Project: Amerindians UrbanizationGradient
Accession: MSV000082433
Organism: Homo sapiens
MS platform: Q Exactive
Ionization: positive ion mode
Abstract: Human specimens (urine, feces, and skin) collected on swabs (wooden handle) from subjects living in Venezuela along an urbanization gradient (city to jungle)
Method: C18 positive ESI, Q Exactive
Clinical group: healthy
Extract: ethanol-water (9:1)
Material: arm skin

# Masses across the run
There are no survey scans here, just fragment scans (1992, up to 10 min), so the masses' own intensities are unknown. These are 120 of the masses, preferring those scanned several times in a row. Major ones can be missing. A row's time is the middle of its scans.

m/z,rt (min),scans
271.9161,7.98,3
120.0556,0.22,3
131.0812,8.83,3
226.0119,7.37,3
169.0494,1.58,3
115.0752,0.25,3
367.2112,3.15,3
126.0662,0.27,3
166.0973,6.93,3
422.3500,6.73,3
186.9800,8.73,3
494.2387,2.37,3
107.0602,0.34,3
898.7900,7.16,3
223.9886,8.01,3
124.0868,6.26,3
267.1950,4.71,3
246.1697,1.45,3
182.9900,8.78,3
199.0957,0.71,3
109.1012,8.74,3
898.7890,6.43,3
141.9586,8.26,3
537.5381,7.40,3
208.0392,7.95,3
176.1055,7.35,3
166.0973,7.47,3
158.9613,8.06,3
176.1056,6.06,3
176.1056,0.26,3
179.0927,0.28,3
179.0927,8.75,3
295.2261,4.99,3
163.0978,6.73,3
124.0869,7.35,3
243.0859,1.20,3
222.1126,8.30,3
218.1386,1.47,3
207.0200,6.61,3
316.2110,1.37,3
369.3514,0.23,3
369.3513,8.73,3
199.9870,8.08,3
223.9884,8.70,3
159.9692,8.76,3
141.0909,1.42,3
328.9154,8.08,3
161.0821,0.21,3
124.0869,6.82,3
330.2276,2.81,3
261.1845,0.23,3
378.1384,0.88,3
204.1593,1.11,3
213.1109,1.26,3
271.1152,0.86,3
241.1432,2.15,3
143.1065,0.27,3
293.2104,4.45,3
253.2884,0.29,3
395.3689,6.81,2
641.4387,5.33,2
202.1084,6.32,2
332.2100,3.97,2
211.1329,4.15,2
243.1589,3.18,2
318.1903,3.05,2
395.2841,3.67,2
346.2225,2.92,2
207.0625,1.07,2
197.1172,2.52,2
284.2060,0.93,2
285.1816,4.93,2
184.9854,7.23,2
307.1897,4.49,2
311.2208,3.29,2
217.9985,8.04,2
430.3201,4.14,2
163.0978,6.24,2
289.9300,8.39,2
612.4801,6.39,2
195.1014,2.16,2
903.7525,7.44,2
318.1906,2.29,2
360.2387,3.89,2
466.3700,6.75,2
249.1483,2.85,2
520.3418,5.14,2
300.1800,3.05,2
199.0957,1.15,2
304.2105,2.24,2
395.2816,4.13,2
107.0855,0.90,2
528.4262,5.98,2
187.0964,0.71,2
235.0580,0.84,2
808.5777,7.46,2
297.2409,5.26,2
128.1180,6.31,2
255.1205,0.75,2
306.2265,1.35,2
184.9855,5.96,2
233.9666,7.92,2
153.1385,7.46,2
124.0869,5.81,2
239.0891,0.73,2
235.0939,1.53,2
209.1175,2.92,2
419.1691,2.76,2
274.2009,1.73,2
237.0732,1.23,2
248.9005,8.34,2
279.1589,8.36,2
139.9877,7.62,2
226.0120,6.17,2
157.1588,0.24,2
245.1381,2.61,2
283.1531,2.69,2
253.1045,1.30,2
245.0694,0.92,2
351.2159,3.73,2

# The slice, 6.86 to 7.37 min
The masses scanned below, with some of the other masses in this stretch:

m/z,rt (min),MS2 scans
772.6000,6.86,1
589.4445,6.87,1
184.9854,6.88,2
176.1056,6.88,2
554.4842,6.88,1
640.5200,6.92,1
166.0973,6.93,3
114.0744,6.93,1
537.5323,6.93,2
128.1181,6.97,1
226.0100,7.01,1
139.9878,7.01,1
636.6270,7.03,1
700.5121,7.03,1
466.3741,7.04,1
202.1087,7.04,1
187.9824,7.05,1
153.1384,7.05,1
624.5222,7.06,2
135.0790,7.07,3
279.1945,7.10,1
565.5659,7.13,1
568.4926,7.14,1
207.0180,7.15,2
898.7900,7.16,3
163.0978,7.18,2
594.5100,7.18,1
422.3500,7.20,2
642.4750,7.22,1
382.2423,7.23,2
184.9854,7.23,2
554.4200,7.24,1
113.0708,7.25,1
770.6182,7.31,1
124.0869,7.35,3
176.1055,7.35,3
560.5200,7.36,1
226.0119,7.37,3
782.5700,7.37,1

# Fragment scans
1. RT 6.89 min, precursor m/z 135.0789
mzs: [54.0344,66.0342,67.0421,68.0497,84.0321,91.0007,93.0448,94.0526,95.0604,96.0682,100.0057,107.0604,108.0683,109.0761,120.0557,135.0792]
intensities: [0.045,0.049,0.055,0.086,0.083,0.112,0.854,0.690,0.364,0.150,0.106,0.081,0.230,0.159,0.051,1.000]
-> Losses from the precursor: HCN to 108.0683. By mass alone: 107.0604 C6H7N2+, 95.0604 C5H7N2+, 93.0448 C5H5N2+, 68.0497 C4H6N+, 66.0342 C4H4N+. No confident formula. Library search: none.

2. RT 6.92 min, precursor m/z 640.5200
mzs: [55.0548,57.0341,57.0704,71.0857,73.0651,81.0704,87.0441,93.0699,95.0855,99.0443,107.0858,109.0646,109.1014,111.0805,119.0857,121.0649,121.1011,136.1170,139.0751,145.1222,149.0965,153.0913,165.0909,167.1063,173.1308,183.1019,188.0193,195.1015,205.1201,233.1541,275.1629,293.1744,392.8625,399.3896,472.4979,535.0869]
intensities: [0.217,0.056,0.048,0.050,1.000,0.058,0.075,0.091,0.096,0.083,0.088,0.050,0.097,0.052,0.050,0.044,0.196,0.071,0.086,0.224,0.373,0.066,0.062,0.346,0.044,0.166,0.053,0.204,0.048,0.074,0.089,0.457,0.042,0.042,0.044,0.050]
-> By mass alone: 149.0965 C10H13O+, 109.1014 C8H13+, 107.0858 C8H11+, 99.0443 C5H7O2+, 95.0855 C7H11+, 93.0699 C7H9+, 87.0441 C4H7O2+, 81.0704 C6H9+, 73.0651 C4H9O+, 71.0857 C5H11+, 57.0341 C3H5O+, 55.0548 C4H7+. No confident formula. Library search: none.

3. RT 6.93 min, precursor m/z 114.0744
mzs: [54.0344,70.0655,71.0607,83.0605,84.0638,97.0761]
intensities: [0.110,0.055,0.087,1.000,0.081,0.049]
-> C5H9N2O+; most likely C5H8N2O as [M+H]+. No structure assigned. What was isolated is the M+1 isotope of that ion. Confidence 0.85.

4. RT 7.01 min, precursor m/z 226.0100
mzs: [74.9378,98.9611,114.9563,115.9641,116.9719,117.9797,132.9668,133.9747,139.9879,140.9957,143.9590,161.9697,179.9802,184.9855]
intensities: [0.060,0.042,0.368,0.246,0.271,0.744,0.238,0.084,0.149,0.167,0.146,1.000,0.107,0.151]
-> Reads as inorganic or metal-containing ion. Confidence 0.80.

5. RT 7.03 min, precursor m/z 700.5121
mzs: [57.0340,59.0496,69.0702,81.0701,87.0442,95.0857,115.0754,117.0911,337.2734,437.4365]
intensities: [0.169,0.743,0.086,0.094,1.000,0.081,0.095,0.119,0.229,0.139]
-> By mass alone: 95.0857 C7H11+, 87.0442 C4H7O2+, 81.0701 C6H9+, 69.0702 C5H9+, 59.0496 C3H7O+, 57.0340 C3H5O+. Candidate ion formulas, none certain: C42H70NO7+ 0.30. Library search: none.

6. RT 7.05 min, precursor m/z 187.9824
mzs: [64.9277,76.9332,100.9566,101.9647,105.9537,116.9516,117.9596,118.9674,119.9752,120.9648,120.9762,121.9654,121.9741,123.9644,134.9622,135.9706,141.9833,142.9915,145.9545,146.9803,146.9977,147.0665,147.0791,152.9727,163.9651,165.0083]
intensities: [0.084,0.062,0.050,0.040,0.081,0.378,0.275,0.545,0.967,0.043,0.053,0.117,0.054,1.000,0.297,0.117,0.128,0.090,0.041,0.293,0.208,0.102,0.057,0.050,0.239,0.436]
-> Reads as inorganic or metal-containing ion. Confidence 0.80.

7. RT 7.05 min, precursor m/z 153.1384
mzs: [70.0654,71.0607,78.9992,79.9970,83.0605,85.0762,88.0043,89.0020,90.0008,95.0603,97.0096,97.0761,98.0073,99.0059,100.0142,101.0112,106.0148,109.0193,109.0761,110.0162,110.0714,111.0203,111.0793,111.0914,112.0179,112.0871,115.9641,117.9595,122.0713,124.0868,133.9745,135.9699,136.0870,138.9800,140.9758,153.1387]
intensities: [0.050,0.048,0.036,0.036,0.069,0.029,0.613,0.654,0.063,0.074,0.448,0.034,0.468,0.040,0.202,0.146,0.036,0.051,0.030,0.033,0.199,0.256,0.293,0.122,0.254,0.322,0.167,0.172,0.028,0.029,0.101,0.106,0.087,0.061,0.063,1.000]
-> Ion formula probably C9H17N2+. Another ion of the same compound would help confirm this. Much of the strong signal is not assigned to this ion.

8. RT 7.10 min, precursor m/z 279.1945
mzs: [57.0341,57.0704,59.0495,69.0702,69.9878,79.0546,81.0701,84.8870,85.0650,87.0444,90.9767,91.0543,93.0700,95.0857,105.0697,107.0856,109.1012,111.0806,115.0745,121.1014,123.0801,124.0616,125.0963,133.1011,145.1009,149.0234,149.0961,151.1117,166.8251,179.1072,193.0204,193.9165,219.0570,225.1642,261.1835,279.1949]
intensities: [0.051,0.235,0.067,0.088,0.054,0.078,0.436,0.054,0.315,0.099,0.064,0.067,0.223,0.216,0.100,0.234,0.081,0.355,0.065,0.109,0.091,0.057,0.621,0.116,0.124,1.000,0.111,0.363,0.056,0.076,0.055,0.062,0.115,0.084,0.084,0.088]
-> Ion formula C17H27O3+; adduct and structure open. Confidence 1.00.
Assigned peaks: 57.0341 C3H5O+; 57.0704 C4H9+; 59.0495 C3H7O+; 69.0702 C5H9+; 79.0546 C6H7+; 81.0701 C6H9+; 85.0650 C5H9O+; 87.0444 C4H7O2+; 91.0543 C7H7+; 93.0700 C7H9+; 95.0857 C7H11+; 105.0697 C8H9+; 107.0856 C8H11+; 109.1012 C8H13+; 111.0806 C7H11O+; 115.0745 C6H11O2+; 145.1009 C11H13+; 149.0961 C10H13O+; 151.1117 C10H15O+; 179.1072 C11H15O2+; 225.1642 C17H21+ (loss of 3 H2O); 261.1835 C17H25O2+ (loss of H2O); 279.1949 precursor

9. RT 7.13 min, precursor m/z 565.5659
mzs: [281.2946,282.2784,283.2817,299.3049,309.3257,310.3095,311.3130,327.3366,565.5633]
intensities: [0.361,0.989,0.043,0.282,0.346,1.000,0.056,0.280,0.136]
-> Likely N-[2-(hexadecanoylamino)ethyl]octadecanamide, CCCCCCCCCCCCCCCCCC(=O)NCCNC(=O)CCCCCCCCCCCCCCC or a close isomer (C36H72N2O2, [M+H]+). Confidence 0.73.
Assigned peaks: 281.2946 C18H37N2+; 282.2784 C18H36NO+; 299.3049 C18H39N2O+; 309.3257 C20H41N2+; 310.3095 C20H40NO+; 327.3366 C20H43N2O+; 565.5633 precursor

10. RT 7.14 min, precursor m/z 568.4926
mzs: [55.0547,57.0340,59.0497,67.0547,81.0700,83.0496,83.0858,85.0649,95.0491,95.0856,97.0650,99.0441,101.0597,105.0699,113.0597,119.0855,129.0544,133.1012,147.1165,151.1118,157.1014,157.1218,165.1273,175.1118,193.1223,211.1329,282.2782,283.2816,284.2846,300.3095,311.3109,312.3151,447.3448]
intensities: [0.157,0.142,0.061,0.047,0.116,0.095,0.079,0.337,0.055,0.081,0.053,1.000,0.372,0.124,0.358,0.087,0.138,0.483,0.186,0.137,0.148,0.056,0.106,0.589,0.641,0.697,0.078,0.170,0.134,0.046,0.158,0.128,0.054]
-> Ion formula C34H66NO5+; adduct and structure open. A better scan would help confirm this. Confidence 0.91.
Assigned peaks: 55.0547 C4H7+; 57.0340 C3H5O+; 59.0497 C3H7O+; 67.0547 C5H7+; 81.0700 C6H9+; 83.0496 C5H7O+; 83.0858 C6H11+; 85.0649 C5H9O+; 95.0491 C6H7O+; 95.0856 C7H11+; 97.0650 C6H9O+; 99.0441 C5H7O2+; 101.0597 C5H9O2+; 105.0699 C8H9+; 113.0597 C6H9O2+; 119.0855 C9H11+; 129.0544 C6H9O3+; 147.1165 C11H15+; 151.1118 C10H15O+; 157.1014 C12H13+; 157.1218 C9H17O2+; 165.1273 C11H17O+; 175.1118 C12H15O+; 193.1223 C12H17O2+; 211.1329 C12H19O3+; 282.2782 C18H36NO+

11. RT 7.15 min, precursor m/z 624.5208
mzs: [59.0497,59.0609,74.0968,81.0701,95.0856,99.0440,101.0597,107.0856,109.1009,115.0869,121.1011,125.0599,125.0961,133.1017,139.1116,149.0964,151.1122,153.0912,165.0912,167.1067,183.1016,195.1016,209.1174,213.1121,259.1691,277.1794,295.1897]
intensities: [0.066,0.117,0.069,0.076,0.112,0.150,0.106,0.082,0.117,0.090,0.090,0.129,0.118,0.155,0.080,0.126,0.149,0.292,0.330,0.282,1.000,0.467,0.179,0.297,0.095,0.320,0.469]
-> Ion formula probably C37H70NO6+. Confidence 0.52.
Assigned peaks: 59.0497 C3H7O+; 81.0701 C6H9+; 95.0856 C7H11+; 99.0440 C5H7O2+; 101.0597 C5H9O2+; 107.0856 C8H11+; 109.1009 C8H13+; 125.0599 C7H9O2+; 139.1116 C9H15O+; 149.0964 C10H13O+; 151.1122 C10H15O+; 153.0912 C9H13O2+; 165.0912 C10H13O2+; 167.1067 C10H15O2+; 183.1016 C10H15O3+; 195.1016 C11H15O3+; 209.1174 C12H17O3+; 213.1121 C11H17O4+; 259.1691 C17H23O2+; 277.1794 C17H25O3+; 295.1897 C17H27O4+

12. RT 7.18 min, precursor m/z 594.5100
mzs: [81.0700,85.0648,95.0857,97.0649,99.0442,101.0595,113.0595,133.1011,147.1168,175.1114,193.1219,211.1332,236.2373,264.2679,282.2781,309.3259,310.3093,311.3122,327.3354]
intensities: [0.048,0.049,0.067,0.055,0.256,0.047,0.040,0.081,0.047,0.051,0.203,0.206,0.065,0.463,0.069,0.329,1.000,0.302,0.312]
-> Ion formula probably C36H68NO5+. A better scan would help confirm this. Confidence 0.64.
Assigned peaks: 81.0700 C6H9+; 85.0648 C5H9O+; 95.0857 C7H11+; 97.0649 C6H9O+; 99.0442 C5H7O2+; 101.0595 C5H9O2+; 113.0595 C6H9O2+; 147.1168 C11H15+; 175.1114 C12H15O+; 193.1219 C12H17O2+; 211.1332 C12H19O3+; 236.2373 C16H30N+; 264.2679 C18H34N+; 282.2781 C18H36NO+; 310.3093 C20H40NO+

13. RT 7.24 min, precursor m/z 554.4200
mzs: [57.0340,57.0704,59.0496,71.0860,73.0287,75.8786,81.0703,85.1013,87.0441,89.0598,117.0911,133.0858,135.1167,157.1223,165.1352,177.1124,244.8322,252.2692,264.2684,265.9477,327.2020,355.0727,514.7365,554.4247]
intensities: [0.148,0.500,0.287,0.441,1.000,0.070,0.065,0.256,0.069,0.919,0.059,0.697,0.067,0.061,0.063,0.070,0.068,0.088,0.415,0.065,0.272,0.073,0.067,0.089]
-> By mass alone: 135.1167 C10H15+, 89.0598 C4H9O2+, 87.0441 C4H7O2+, 85.1013 C6H13+, 81.0703 C6H9+, 73.0287 C3H5O2+, 71.0860 C5H11+, 59.0496 C3H7O+, 57.0704 C4H9+, 57.0340 C3H5O+. Often a marker: 89.0598 (polyethylene glycol unit); isomers are possible. No confident formula. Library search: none.

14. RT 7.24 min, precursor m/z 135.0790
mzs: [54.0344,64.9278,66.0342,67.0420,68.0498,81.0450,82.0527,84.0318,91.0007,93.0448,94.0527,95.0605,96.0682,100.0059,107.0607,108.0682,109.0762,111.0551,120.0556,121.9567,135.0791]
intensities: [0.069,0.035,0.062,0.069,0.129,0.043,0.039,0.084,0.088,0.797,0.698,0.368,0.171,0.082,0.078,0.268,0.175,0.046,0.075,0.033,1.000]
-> Losses from the precursor: HCN to 108.0682. By mass alone: 107.0607 C6H7N2+, 95.0605 C5H7N2+, 93.0448 C5H5N2+, 81.0450 C4H5N2+, 68.0498 C4H6N+, 66.0342 C4H4N+. No confident formula. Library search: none.

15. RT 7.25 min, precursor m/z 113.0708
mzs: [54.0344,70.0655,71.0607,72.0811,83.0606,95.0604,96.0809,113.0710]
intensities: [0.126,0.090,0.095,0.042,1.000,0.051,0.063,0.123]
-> C5H9N2O+; most likely C5H8N2O as [M+H]+. No structure assigned. Confidence 0.77.
Assigned peaks: 54.0344 C3H4N+ (loss of C2H5NO); 70.0655 C4H8N+ (loss of HNCO); 71.0607 C3H7N2+ (loss of C2H2O); 83.0606 C4H7N2+ (loss of CH2O); 95.0604 C5H7N2+ (loss of H2O); 113.0710 precursor

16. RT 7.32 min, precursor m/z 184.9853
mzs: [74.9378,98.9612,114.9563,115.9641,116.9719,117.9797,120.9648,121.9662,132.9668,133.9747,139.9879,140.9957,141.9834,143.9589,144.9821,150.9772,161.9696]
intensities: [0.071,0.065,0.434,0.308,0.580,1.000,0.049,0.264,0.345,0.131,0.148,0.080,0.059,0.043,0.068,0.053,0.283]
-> Reads as inorganic or metal-containing ion. Confidence 0.80.

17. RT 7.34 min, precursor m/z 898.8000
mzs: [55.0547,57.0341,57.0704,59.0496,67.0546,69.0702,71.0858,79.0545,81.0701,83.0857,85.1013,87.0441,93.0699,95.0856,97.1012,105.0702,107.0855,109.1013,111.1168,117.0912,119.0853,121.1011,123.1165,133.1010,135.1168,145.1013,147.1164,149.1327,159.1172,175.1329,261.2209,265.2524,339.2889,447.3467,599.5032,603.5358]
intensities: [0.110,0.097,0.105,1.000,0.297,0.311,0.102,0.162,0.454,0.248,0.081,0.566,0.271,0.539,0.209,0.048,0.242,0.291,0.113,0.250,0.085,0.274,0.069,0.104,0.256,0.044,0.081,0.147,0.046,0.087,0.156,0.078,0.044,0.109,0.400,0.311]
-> By mass alone: 149.1327 C11H17+, 147.1164 C11H15+, 135.1168 C10H15+, 123.1165 C9H15+, 119.0853 C9H11+, 111.1168 C8H15+, 109.1013 C8H13+, 107.0855 C8H11+, 97.1012 C7H13+, 95.0856 C7H11+, 93.0699 C7H9+, 87.0441 C4H7O2+, 85.1013 C6H13+, 83.0857 C6H11+, 81.0701 C6H9+, 79.0545 C6H7+, 71.0858 C5H11+, 69.0702 C5H9+, 67.0546 C5H7+, 59.0496 C3H7O+, 57.0704 C4H9+, 57.0341 C3H5O+, 55.0547 C4H7+. No confident formula. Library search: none.

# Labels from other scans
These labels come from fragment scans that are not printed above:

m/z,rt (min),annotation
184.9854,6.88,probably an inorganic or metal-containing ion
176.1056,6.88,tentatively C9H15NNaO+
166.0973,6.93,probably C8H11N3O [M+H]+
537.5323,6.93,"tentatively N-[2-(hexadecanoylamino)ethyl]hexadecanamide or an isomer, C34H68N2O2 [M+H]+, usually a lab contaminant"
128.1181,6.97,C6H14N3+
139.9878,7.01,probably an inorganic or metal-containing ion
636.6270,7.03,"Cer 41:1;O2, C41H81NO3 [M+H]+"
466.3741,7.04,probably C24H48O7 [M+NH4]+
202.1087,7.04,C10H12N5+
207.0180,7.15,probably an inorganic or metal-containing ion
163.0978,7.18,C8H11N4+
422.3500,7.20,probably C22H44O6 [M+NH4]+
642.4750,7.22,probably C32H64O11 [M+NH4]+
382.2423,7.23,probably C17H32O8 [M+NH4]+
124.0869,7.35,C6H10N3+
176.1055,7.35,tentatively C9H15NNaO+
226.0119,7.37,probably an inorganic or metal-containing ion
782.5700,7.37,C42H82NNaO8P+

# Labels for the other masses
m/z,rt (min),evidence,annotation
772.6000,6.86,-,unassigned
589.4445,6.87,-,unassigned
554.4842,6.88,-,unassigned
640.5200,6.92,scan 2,unassigned
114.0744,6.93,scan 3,perhaps an isotope peak of C5H9N2O+
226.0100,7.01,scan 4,probably an inorganic or metal-containing ion
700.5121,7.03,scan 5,unassigned
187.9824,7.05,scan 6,probably an inorganic or metal-containing ion
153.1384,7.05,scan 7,tentatively C9H17N2+ (the spectrum may be mixed)
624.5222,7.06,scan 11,tentatively C37H70NO6+
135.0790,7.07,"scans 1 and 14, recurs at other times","unassigned (perhaps background, or a peak's tail)"
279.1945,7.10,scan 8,C17H27O3+
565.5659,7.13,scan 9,"likely N-[2-(hexadecanoylamino)ethyl]octadecanamide or an isomer, C36H72N2O2 [M+H]+, usually a lab contaminant"
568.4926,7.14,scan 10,probably C34H66NO5+
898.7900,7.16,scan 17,unassigned
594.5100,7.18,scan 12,tentatively C36H68NO5+
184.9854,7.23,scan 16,probably an inorganic or metal-containing ion
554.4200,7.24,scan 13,unassigned
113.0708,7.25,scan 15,probably C5H8N2O [M+H]+
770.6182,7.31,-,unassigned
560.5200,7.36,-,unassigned